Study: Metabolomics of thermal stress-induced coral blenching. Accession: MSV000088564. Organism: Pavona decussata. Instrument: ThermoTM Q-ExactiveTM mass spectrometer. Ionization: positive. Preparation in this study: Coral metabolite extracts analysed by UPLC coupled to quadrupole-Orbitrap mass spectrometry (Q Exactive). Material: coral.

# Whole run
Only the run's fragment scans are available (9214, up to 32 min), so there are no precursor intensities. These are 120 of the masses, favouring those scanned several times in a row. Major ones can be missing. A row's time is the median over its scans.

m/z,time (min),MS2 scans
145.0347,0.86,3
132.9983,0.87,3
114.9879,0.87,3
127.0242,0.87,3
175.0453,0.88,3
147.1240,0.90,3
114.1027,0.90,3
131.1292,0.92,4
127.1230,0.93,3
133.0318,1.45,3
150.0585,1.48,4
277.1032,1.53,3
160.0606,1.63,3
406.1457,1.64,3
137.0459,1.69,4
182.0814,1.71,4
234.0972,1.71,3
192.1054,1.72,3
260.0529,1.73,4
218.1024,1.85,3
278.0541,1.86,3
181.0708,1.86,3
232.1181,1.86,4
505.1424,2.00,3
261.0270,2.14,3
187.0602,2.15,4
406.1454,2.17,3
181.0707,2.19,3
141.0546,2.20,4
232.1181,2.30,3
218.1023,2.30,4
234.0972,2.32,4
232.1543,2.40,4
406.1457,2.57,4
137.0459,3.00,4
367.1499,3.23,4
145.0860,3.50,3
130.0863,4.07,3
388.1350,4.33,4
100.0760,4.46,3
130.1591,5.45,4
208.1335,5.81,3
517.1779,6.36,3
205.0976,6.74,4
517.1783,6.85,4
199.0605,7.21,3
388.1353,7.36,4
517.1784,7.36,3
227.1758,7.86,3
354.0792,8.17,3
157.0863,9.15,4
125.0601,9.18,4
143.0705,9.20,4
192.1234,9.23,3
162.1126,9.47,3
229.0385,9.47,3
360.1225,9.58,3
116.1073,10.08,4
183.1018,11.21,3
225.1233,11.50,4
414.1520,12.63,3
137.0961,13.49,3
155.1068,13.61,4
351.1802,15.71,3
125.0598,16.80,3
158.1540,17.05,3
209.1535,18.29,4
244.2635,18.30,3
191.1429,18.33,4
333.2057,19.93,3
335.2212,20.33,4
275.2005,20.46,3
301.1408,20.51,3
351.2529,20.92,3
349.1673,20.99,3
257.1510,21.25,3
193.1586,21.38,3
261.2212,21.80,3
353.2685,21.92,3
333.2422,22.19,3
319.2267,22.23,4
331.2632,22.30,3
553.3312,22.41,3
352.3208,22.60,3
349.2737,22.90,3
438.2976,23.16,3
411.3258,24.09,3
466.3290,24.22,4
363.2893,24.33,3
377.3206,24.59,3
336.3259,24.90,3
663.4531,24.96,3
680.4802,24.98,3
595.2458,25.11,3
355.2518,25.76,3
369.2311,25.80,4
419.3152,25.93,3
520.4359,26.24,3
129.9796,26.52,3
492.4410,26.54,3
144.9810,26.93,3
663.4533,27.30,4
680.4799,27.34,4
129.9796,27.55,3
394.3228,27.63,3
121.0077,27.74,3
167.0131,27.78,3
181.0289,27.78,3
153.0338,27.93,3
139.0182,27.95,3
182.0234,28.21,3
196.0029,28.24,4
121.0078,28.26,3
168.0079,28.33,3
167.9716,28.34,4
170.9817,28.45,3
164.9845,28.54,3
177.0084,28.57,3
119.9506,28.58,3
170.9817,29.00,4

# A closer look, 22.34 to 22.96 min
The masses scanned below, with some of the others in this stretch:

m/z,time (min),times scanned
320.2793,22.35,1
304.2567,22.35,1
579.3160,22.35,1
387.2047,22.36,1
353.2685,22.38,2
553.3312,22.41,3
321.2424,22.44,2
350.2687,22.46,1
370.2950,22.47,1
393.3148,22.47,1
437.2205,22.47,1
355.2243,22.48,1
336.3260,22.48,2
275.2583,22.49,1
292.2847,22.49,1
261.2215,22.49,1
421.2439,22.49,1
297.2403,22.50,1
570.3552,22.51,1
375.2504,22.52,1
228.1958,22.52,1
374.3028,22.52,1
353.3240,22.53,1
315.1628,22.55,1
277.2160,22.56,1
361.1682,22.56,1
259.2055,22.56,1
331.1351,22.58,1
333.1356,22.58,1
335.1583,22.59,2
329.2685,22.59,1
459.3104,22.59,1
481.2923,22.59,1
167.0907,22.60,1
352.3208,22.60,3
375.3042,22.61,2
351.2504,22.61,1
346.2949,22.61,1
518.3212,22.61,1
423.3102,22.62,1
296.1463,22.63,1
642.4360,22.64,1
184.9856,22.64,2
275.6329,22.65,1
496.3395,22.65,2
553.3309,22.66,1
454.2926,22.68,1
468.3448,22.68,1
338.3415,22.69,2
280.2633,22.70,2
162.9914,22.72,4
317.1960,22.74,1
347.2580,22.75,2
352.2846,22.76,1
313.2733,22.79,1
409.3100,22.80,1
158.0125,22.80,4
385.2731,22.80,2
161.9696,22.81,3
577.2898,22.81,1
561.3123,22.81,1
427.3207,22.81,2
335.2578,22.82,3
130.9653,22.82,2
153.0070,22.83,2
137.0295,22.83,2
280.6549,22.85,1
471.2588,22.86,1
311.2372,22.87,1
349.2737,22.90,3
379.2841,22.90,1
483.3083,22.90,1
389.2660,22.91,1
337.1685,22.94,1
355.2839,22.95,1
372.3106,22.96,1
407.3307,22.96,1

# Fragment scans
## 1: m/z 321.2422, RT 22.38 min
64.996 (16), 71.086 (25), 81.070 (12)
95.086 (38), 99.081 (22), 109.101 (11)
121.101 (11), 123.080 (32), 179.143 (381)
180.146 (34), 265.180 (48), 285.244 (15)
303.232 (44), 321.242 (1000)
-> Composition C20H33O3+; not identified further. Confidence 1.00.
Fragment ions:
m/z 71.086 C5H11+
m/z 95.086 C7H11+
m/z 99.081 C6H11O+
m/z 123.080 C8H11O+ loss of C12H22O2
m/z 179.143 C12H19O+ loss of C8H14O2
m/z 265.180 C16H25O3+ loss of C4H8
m/z 303.232 C20H31O2+ loss of H2O
m/z 321.242 C20H33O3+ precursor

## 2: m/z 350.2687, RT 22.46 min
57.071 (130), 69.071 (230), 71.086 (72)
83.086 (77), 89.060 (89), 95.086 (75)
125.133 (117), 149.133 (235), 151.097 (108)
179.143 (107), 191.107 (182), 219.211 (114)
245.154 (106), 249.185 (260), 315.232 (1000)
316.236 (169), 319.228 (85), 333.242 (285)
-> Composition C21H36NO3+; not identified further. Confidence 1.00.
Fragment ions:
m/z 57.071 C4H9+
m/z 69.071 C5H9+
m/z 71.086 C5H11+
m/z 83.086 C6H11+
m/z 95.086 C7H11+
m/z 125.133 C9H17+
m/z 149.133 C11H17+
m/z 179.143 C12H19O+ loss of C9H17NO2
m/z 191.107 C12H15O2+ loss of C9H21NO
m/z 219.211 C16H27+ loss of C5H9NO3
m/z 249.185 C16H25O2+ loss of C5H11NO
m/z 315.232 C21H31O2+ loss of H2O + NH3
m/z 319.228 C20H31O3+ loss of CH5N
m/z 333.242 C21H33O3+ loss of NH3

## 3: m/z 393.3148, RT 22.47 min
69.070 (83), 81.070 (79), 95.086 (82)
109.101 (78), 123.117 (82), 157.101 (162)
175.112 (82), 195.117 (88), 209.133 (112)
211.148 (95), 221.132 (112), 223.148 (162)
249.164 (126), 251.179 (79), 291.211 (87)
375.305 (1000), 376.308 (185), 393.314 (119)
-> Best ion formula, uncertain: C28H41O+. Confidence 0.78.
Fragment ions:
m/z 69.070 C5H9+
m/z 81.070 C6H9+
m/z 95.086 C7H11+
m/z 109.101 C8H13+
m/z 123.117 C9H15+
m/z 157.101 C12H13+
m/z 175.112 C12H15O+
m/z 195.117 C15H15+ loss of C13H26O
m/z 209.133 C16H17+ loss of C12H24O
m/z 211.148 C16H19+ loss of C12H22O
m/z 221.132 C17H17+ loss of C11H24O
m/z 223.148 C17H19+ loss of C11H22O
m/z 249.164 C19H21+ loss of C9H20O
m/z 251.179 C19H23+ loss of C9H18O
m/z 291.211 C22H27+ loss of C6H14O
m/z 375.305 C28H39+ loss of H2O
m/z 393.314 C28H41O+ precursor

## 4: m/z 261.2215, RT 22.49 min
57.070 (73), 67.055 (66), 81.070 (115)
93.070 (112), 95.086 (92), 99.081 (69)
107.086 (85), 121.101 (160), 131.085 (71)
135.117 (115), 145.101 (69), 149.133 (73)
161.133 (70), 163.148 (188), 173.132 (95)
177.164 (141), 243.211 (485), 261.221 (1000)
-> Composition C18H29O+; not identified further. Confidence 1.00.
Fragment ions:
m/z 57.070 C4H9+
m/z 67.055 C5H7+ loss of C13H22O
m/z 81.070 C6H9+ loss of C12H20O
m/z 93.070 C7H9+ loss of C11H20O
m/z 95.086 C7H11+ loss of C11H18O
m/z 99.081 C6H11O+ loss of C12H18
m/z 107.086 C8H11+ loss of C10H18O
m/z 121.101 C9H13+ loss of C9H16O
m/z 131.085 C10H11+ loss of C8H18O
m/z 135.117 C10H15+ loss of C8H14O
m/z 145.101 C11H13+ loss of C7H16O
m/z 149.133 C11H17+ loss of C7H12O
m/z 161.133 C12H17+ loss of C6H12O
m/z 163.148 C12H19+ loss of C6H10O
m/z 173.132 C13H17+ loss of C5H12O
m/z 177.164 C13H21+ loss of C5H8O
m/z 243.211 C18H27+ loss of H2O
m/z 261.221 C18H29O+ precursor

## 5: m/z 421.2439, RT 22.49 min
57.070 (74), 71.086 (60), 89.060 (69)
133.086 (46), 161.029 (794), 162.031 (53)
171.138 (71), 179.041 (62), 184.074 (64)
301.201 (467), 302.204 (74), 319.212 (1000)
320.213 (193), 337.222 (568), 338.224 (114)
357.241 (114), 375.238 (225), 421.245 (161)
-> Mass differences fit CH2O2 to 375.238. Fragments with one fitting formula: 89.060 C4H9O2+, 71.086 C5H11+, 57.070 C4H9+.

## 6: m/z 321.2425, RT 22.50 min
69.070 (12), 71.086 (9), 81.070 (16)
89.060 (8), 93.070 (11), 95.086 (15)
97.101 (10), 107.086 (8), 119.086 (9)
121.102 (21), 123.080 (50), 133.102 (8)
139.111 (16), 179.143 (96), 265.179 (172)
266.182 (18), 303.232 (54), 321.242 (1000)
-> Composition C20H33O3+; not identified further. Confidence 1.00.
Fragment ions:
m/z 69.070 C5H9+
m/z 71.086 C5H11+
m/z 81.070 C6H9+
m/z 93.070 C7H9+
m/z 95.086 C7H11+
m/z 97.101 C7H13+
m/z 107.086 C8H11+
m/z 119.086 C9H11+
m/z 121.102 C9H13+
m/z 123.080 C8H11O+ loss of C12H22O2
m/z 133.102 C10H13+ loss of C10H20O3
m/z 139.111 C9H15O+ loss of C11H18O2
m/z 179.143 C12H19O+ loss of C8H14O2
m/z 265.179 C16H25O3+ loss of C4H8
m/z 303.232 C20H31O2+ loss of H2O
m/z 321.242 C20H33O3+ precursor

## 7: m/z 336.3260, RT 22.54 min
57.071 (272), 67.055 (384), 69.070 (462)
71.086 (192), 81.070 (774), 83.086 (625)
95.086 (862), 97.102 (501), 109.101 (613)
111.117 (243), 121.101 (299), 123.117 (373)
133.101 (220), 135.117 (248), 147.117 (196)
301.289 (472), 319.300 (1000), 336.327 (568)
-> Likely formula C22H41NO ([M+H]+, ion C22H42NO+). Confidence 0.93.
Fragment ions:
m/z 57.071 C4H9+
m/z 67.055 C5H7+
m/z 69.070 C5H9+
m/z 71.086 C5H11+
m/z 81.070 C6H9+
m/z 83.086 C6H11+
m/z 95.086 C7H11+
m/z 97.102 C7H13+
m/z 109.101 C8H13+
m/z 111.117 C8H15+
m/z 121.101 C9H13+
m/z 123.117 C9H15+
m/z 133.101 C10H13+
m/z 135.117 C10H15+
m/z 147.117 C11H15+
m/z 301.289 C22H37+ loss of H2O + NH3
m/z 319.300 C22H39O+ loss of NH3
m/z 336.327 C22H42NO+ precursor

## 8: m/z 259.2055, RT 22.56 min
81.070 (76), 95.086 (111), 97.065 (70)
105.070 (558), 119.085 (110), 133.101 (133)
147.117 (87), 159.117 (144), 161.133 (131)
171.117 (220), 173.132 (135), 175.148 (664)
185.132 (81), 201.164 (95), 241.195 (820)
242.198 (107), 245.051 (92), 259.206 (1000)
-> Composition C18H27O+; not identified further. Confidence 1.00. Class: Fatty Acyls.
Fragment ions:
m/z 81.070 C6H9+ loss of C12H18O
m/z 95.086 C7H11+ loss of C11H16O
m/z 97.065 C6H9O+ loss of C12H18
m/z 105.070 C8H9+ loss of C10H18O
m/z 119.085 C9H11+ loss of C9H16O
m/z 133.101 C10H13+ loss of C8H14O
m/z 147.117 C11H15+ loss of C7H12O
m/z 159.117 C12H15+ loss of C6H12O
m/z 161.133 C12H17+ loss of C6H10O
m/z 171.117 C13H15+ loss of C5H12O
m/z 173.132 C13H17+ loss of C5H10O
m/z 175.148 C13H19+ loss of C5H8O
m/z 185.132 C14H17+ loss of C4H10O
m/z 201.164 C15H21+ loss of C3H6O
m/z 241.195 C18H25+ loss of H2O
m/z 259.206 C18H27O+ precursor

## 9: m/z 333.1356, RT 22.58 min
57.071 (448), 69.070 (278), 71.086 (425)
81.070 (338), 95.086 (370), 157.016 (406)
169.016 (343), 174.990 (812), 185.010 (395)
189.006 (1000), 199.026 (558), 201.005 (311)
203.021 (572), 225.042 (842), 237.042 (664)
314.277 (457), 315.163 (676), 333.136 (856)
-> Fragments with one fitting formula: 95.086 C7H11+, 81.070 C6H9+, 71.086 C5H11+, 69.070 C5H9+, 57.071 C4H9+.

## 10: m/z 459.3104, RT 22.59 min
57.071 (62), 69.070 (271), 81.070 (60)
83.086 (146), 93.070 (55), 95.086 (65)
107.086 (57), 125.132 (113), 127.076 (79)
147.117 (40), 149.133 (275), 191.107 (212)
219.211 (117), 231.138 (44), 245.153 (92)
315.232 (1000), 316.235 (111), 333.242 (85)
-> Composition C28H43O5+; not identified further. Confidence 0.98. Class: Prenol lipids.
Fragment ions:
m/z 57.071 C4H9+
m/z 69.070 C5H9+
m/z 81.070 C6H9+
m/z 83.086 C6H11+
m/z 93.070 C7H9+
m/z 95.086 C7H11+
m/z 107.086 C8H11+
m/z 125.132 C9H17+
m/z 127.076 C7H11O2+
m/z 147.117 C11H15+
m/z 149.133 C11H17+
m/z 191.107 C12H15O2+
m/z 219.211 C16H27+
m/z 231.138 C15H19O2+
m/z 315.232 C21H31O2+ loss of C7H12O3
m/z 333.242 C21H33O3+ loss of C7H10O2

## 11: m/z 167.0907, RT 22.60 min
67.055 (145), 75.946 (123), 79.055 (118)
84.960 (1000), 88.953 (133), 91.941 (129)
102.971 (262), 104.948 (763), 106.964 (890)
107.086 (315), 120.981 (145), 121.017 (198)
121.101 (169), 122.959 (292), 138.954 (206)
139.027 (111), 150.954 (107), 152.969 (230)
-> Fragments with one fitting formula: 121.101 C9H13+, 107.086 C8H11+, 79.055 C6H7+, 67.055 C5H7+.

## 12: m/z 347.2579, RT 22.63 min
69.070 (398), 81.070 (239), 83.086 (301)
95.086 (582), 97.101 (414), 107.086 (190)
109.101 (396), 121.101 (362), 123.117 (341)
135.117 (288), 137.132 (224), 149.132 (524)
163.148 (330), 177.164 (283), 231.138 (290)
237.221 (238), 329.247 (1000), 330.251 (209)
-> Composition C22H35O3+; not identified further. Confidence 1.00.
Fragment ions:
m/z 69.070 C5H9+
m/z 81.070 C6H9+
m/z 83.086 C6H11+
m/z 95.086 C7H11+
m/z 97.101 C7H13+
m/z 107.086 C8H11+
m/z 109.101 C8H13+
m/z 121.101 C9H13+
m/z 123.117 C9H15+
m/z 135.117 C10H15+
m/z 137.132 C10H17+
m/z 149.132 C11H17+ loss of C11H18O3
m/z 163.148 C12H19+ loss of C10H16O3
m/z 177.164 C13H21+ loss of C9H14O3
m/z 231.138 C15H19O2+ loss of C7H16O
m/z 237.221 C16H29O+ loss of C6H6O2

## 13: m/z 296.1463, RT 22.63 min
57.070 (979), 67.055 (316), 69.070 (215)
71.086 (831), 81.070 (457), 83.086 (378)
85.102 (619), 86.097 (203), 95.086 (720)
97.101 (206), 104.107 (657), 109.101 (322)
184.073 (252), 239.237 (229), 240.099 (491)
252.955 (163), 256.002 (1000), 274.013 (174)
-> Fragments with one fitting formula: 109.101 C8H13+, 104.107 C5H14NO+, 97.101 C7H13+, 95.086 C7H11+, 86.097 C5H12N+, 85.102 C6H13+, 83.086 C6H11+, 81.070 C6H9+, 71.086 C5H11+, 69.070 C5H9+, 67.055 C5H7+, 57.070 C4H9+. Commonly read as 104.107 (choline), though other structures fit.

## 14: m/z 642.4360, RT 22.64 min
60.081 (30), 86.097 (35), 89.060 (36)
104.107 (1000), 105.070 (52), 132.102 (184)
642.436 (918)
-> Best ion formula, uncertain: C38H60NO7+. Confidence 0.70.
Fragment ions:
m/z 104.107 C5H14NO+
m/z 105.070 C8H9+
m/z 132.102 C6H14NO2+
m/z 642.436 C38H60NO7+ precursor
Possible structures for C38H59NO7 [M+H]+ (probability):
CCC=CCC=CCC=CCC=CCC=CCC=CCC=CCC=CCCC(=O)OCC(O)COC(OCC[N+](C)(C)C)C(=O)[O-] (in silico): 0.14
not listed: 0.86

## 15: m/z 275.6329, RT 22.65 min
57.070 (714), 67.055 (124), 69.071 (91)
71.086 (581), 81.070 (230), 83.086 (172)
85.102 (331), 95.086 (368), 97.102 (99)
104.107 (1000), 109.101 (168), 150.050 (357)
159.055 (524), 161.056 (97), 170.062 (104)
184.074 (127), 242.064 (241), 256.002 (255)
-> Fragments with one fitting formula: 71.086 C5H11+, 69.071 C5H9+, 67.055 C5H7+, 57.070 C4H9+.

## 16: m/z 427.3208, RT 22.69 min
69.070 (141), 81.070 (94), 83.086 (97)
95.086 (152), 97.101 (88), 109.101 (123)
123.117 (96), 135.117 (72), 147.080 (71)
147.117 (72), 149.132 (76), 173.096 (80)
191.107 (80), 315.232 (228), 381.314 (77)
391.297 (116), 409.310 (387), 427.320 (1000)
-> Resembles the [M+H]+ spectrum of Ergosterol peroxide (CC(C)C(C)C=CC(C)C1CCC2C1(C)CCC1C23C=CC2(CC(O)CCC12C)OO3, m/z 429.3363); the precursor differs by -H2. That gives C28H42O3 ([M+H]+). Treat the relationship as a lead only.
Fragment ions:
m/z 69.070 C5H9+
m/z 81.070 C6H9+
m/z 83.086 C6H11+
m/z 95.086 C7H11+
m/z 97.101 C7H13+
m/z 109.101 C8H13+
m/z 123.117 C9H15+
m/z 135.117 C10H15+
m/z 147.080 C10H11O+
m/z 147.117 C11H15+
m/z 149.132 C11H17+
m/z 173.096 C12H13O+
m/z 191.107 C12H15O2+
m/z 409.310 C28H41O2+ loss of H2O
m/z 427.320 C28H43O3+ precursor

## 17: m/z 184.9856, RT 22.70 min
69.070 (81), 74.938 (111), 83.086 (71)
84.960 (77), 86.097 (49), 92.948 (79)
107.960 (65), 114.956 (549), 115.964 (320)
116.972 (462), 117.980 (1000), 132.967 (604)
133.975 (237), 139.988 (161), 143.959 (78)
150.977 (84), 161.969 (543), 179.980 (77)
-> Reads as inorganic or metal-containing ion. Confidence 0.80.

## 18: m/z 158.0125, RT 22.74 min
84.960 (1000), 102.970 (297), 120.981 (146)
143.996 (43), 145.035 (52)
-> Likely calcium adduct ion: CaC4H8NO3+. Confidence 0.67.

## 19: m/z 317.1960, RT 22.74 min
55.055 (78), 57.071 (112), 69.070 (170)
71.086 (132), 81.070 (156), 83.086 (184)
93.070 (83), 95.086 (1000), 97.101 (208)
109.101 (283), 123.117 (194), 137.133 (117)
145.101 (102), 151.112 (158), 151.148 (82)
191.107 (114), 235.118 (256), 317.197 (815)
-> Mass differences fit C6H12O6 to 137.133. Formula candidates: C16H29O6+ 0.85. Top candidate: [M+H]+ of C16H28O6. If C16H29O6+: assigned ions: 235.118 C10H19O6+, 151.148 C11H19+, 151.112 C10H15O+, 145.101 C11H13+, 137.133 C10H17+, 123.117 C9H15+, 109.101 C8H13+, 97.101 C7H13+, 95.086 C7H11+, 93.070 C7H9+, 83.086 C6H11+, 81.070 C6H9+, 71.086 C5H11+, 69.070 C5H9+, 57.071 C4H9+, 55.055 C4H7+.

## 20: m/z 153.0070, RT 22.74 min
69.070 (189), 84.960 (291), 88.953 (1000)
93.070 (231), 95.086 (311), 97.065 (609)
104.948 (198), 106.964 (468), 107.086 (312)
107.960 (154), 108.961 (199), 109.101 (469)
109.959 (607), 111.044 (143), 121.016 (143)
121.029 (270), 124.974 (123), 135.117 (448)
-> No annotation.

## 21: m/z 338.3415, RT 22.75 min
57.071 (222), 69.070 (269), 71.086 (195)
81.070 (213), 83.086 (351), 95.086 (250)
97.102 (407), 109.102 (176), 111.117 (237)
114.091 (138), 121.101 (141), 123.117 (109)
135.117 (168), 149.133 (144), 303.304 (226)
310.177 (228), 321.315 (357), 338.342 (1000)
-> Likely formula C22H43NO ([M+H]+, ion C22H44NO+). Confidence 0.94. Class: Fatty Acyls.
Fragment ions:
m/z 57.071 C4H9+
m/z 69.070 C5H9+
m/z 71.086 C5H11+
m/z 81.070 C6H9+
m/z 83.086 C6H11+
m/z 95.086 C7H11+
m/z 97.102 C7H13+
m/z 109.102 C8H13+
m/z 111.117 C8H15+
m/z 114.091 C6H12NO+
m/z 121.101 C9H13+
m/z 123.117 C9H15+
m/z 135.117 C10H15+
m/z 149.133 C11H17+
m/z 303.304 C22H39+ loss of H2O + NH3
m/z 321.315 C22H41O+ loss of NH3
m/z 338.342 C22H44NO+ precursor

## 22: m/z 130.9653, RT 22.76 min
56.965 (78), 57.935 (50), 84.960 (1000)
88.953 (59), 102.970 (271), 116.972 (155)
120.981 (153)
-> Reads as inorganic or metal-containing ion. Confidence 0.80.

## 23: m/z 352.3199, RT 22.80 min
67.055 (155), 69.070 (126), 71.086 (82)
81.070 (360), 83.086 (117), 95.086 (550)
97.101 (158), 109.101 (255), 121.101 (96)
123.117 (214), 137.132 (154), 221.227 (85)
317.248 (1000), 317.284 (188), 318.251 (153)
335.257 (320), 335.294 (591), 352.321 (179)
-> Composition C22H42NO2+; not identified further. Confidence 0.98.
Fragment ions:
m/z 67.055 C5H7+
m/z 69.070 C5H9+
m/z 71.086 C5H11+
m/z 81.070 C6H9+
m/z 83.086 C6H11+
m/z 95.086 C7H11+
m/z 97.101 C7H13+
m/z 109.101 C8H13+
m/z 121.101 C9H13+
m/z 123.117 C9H15+
m/z 137.132 C10H17+
m/z 221.227 C16H29+ loss of C6H13NO2
m/z 317.284 C22H37O+ loss of H2O + NH3
m/z 335.294 C22H39O2+ loss of NH3
m/z 352.321 C22H42NO2+ precursor

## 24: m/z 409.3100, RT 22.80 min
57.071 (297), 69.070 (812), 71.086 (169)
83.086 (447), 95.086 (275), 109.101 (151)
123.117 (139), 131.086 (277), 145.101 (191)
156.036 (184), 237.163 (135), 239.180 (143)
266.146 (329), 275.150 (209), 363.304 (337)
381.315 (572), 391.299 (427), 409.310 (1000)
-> Appears at about the same time as scan 16, and the two masses fit one molecule, C28H42O3, as [M+H]+ there and [M+H-H2O]+ here. So this ion is probably C28H41O2+.
Fragment ions:
m/z 57.071 C4H9+
m/z 69.070 C5H9+
m/z 71.086 C5H11+
m/z 83.086 C6H11+
m/z 95.086 C7H11+
m/z 109.101 C8H13+
m/z 123.117 C9H15+
m/z 131.086 C10H11+
m/z 145.101 C11H13+
m/z 239.180 C18H23+ loss of C10H18O2
m/z 381.315 C27H41O+ loss of CO
m/z 409.310 C28H41O2+ precursor

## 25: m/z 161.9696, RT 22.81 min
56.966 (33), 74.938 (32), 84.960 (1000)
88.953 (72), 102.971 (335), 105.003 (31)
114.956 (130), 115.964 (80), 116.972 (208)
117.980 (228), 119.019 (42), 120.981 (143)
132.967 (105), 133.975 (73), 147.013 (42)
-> Reads as inorganic or metal-containing ion. Confidence 0.80.

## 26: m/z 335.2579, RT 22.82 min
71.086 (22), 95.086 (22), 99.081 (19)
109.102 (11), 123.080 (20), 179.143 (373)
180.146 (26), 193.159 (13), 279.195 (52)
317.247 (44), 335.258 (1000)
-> Composition C21H35O3+; not identified further. Confidence 1.00.
Fragment ions:
m/z 71.086 C5H11+
m/z 95.086 C7H11+
m/z 99.081 C6H11O+
m/z 123.080 C8H11O+
m/z 179.143 C12H19O+ loss of C9H16O2
m/z 279.195 C17H27O3+ loss of C4H8
m/z 317.247 C21H33O2+ loss of H2O
m/z 335.258 C21H35O3+ precursor

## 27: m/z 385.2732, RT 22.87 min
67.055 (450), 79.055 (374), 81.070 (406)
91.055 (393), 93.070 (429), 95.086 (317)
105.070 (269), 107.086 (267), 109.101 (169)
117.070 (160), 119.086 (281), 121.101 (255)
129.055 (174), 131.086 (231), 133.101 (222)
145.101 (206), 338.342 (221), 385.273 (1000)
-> Composition C25H37O3+; not identified further. Confidence 0.99.
Fragment ions:
m/z 67.055 C5H7+
m/z 79.055 C6H7+
m/z 81.070 C6H9+
m/z 91.055 C7H7+
m/z 93.070 C7H9+
m/z 95.086 C7H11+
m/z 105.070 C8H9+
m/z 107.086 C8H11+
m/z 109.101 C8H13+
m/z 117.070 C9H9+
m/z 119.086 C9H11+
m/z 121.101 C9H13+
m/z 129.055 C6H9O3+
m/z 131.086 C10H11+
m/z 133.101 C10H13+
m/z 145.101 C11H13+
m/z 385.273 C25H37O3+ precursor

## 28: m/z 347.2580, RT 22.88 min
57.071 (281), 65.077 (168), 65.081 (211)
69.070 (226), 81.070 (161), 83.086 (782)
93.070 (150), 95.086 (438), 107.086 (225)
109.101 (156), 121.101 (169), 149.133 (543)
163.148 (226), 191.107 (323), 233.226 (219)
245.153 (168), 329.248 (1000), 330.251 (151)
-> Likely formula C22H34O3 ([M+H]+, ion C22H35O3+). Confidence 0.82.
Fragment ions:
m/z 57.071 C4H9+
m/z 69.070 C5H9+
m/z 81.070 C6H9+
m/z 83.086 C6H11+
m/z 93.070 C7H9+
m/z 95.086 C7H11+
m/z 107.086 C8H11+
m/z 109.101 C8H13+
m/z 121.101 C9H13+
m/z 149.133 C11H17+ loss of C11H18O3
m/z 163.148 C12H19+ loss of C10H16O3
m/z 191.107 C12H15O2+ loss of C10H20O
m/z 233.226 C17H29+ loss of C5H6O3
m/z 245.153 C16H21O2+ loss of C6H14O
m/z 329.248 C22H33O2+ loss of H2O
Possible structures for C22H34O3 [M+H]+ (probability):
Demethylincisterol A4, CCC(C=CC(C)C1CCC2C3=CC(=O)OC3(O)CCC21C)C(C)C: 0.45
Demethylincisterol A5, CC(=CC(C)C1CCC2C3=CC(=O)OC3(O)CCC21C)C(C)C(C)C: 0.09
Volemolide, COC12CCC3(C)C(CCC3C(C)C=CC(C)C(C)C)C1=CC(=O)O2: 0.05
not listed: 0.41

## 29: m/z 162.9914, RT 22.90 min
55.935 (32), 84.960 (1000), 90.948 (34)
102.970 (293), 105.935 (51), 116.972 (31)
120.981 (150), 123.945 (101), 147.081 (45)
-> Reads as inorganic or metal-containing ion. Confidence 0.80.

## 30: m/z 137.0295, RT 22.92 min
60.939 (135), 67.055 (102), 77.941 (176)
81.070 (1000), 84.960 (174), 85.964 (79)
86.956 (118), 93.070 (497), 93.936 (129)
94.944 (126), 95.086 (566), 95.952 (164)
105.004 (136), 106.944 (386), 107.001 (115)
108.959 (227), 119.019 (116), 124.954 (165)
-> Mass differences fit H2O to 119.019, CH4O to 105.004.

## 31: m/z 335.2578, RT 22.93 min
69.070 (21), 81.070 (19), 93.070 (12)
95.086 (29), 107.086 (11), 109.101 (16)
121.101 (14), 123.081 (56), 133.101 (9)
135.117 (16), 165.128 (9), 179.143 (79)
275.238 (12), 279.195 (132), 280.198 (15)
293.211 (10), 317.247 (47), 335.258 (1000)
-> Composition C21H35O3+; not identified further. Confidence 0.99.
Fragment ions:
m/z 69.070 C5H9+
m/z 81.070 C6H9+
m/z 93.070 C7H9+
m/z 95.086 C7H11+
m/z 107.086 C8H11+
m/z 109.101 C8H13+
m/z 121.101 C9H13+
m/z 123.081 C8H11O+
m/z 133.101 C10H13+
m/z 135.117 C10H15+
m/z 165.128 C11H17O+ loss of C10H18O2
m/z 179.143 C12H19O+ loss of C9H16O2
m/z 275.238 C19H31O+ loss of C2H4O2
m/z 279.195 C17H27O3+ loss of C4H8
m/z 293.211 C18H29O3+ loss of C3H6
m/z 317.247 C21H33O2+ loss of H2O
m/z 335.258 C21H35O3+ precursor

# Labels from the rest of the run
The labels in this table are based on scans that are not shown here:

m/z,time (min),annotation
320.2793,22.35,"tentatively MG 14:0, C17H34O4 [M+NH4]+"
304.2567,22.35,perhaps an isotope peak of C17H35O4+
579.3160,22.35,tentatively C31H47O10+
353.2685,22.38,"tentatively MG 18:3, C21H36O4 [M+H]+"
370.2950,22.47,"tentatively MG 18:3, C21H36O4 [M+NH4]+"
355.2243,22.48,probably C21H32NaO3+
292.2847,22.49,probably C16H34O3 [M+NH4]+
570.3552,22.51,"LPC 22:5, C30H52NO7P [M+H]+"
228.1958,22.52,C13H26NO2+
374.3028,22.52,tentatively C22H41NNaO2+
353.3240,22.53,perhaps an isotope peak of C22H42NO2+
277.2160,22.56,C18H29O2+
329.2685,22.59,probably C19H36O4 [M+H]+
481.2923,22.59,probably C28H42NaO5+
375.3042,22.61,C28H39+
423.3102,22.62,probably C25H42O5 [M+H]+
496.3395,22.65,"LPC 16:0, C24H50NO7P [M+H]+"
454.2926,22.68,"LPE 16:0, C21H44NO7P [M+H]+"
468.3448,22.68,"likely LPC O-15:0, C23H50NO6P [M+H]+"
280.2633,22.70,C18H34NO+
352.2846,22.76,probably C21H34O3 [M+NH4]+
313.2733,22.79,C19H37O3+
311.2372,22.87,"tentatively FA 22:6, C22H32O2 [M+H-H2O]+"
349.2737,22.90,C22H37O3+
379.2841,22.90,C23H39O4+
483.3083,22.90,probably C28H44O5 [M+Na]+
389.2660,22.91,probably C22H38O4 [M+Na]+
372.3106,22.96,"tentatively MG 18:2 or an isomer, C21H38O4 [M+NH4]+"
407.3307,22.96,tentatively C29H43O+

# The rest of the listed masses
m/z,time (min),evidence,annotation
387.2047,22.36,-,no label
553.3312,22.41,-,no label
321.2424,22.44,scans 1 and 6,C20H33O3+
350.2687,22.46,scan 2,C21H36NO3+
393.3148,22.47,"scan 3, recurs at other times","tentatively C28H41O+ (perhaps background, or a peak's tail)"
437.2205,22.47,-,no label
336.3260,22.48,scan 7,probably C22H41NO [M+H]+
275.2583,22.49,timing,probably [M+H]+ of the molecule that gives 292.2847 (C16H34O3)
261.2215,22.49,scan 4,C18H29O+
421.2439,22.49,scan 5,no label
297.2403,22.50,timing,probably [M+Na]+ of the molecule that gives 292.2847 (C16H34O3)
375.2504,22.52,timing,probably [M+Na]+ of the molecule that gives 370.2950 (tentatively MG 18:3)
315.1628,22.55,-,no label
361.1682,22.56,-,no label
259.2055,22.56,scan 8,C18H27O+
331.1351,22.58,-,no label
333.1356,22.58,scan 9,no label
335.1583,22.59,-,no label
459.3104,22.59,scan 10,C28H43O5+
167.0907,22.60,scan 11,no label
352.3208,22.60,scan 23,C22H42NO2+
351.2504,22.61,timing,probably [M+Na]+ of the molecule that gives 329.2685 (C19H36O4)
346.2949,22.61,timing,probably [M+NH4]+ of the molecule that gives 329.2685 (C19H36O4)
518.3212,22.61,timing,probably [M+Na]+ of the molecule that gives 496.3395 (LPC 16:0)
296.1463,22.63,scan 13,no label
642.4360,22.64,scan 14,tentatively C38H60NO7+
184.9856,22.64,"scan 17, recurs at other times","probably an inorganic or metal-containing ion (perhaps background, or a peak's tail)"
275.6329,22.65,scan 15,no label
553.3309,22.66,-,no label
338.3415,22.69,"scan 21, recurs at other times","probably C22H43NO [M+H]+ (perhaps background, or a peak's tail)"
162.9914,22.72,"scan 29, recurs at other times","probably an inorganic or metal-containing ion (perhaps background, or a peak's tail)"
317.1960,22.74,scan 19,no label
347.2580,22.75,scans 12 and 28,probably C22H34O3 [M+H]+
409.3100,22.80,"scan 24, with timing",probably [M+H-H2O]+ of the molecule that gives 427.3207 (C28H42O3)
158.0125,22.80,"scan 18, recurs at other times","probably a calcium adduct ion (perhaps background, or a peak's tail)"
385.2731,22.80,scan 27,C25H37O3+
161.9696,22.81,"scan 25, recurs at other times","probably an inorganic or metal-containing ion (perhaps background, or a peak's tail)"
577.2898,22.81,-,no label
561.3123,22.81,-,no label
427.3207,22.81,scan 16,probably C28H42O3 [M+H]+
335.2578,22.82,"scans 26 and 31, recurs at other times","C21H35O3+ (perhaps background, or a peak's tail)"
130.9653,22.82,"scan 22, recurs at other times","probably an inorganic or metal-containing ion (perhaps background, or a peak's tail)"
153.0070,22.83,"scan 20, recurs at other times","no label (perhaps background, or a peak's tail)"
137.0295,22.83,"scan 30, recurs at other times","no label (perhaps background, or a peak's tail)"
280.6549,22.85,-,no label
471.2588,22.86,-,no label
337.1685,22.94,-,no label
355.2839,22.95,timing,probably [M+H]+ of the molecule that gives 372.3106 (tentatively MG 18:2 or an isomer)

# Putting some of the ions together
- At 22.47 min, 2 masses probably come from one molecule, tentatively MG 18:3 (C21H36O4): 370.2950 [M+NH4]+ and 375.2504 [M+Na]+.
- At 22.49 min, 3 masses probably come from one molecule, C16H34O3: 292.2847 [M+NH4]+, 275.2583 [M+H]+ and 297.2403 [M+Na]+.
- At 22.59 min, 3 masses probably come from one molecule, C19H36O4: 329.2685 [M+H]+, 351.2504 [M+Na]+ and 346.2949 [M+NH4]+.
- At 22.65 min, 2 masses probably come from one molecule, LPC 16:0 (C24H50NO7P): 496.3395 [M+H]+ and 518.3212 [M+Na]+.
- At 22.81 min, 2 masses probably come from one molecule, C28H42O3: 427.3207 [M+H]+ and 409.3100 [M+H-H2O]+.
- At 22.96 min, 2 masses probably come from one molecule, tentatively MG 18:2 or an isomer (C21H38O4): 372.3106 [M+NH4]+ and 355.2839 [M+H]+.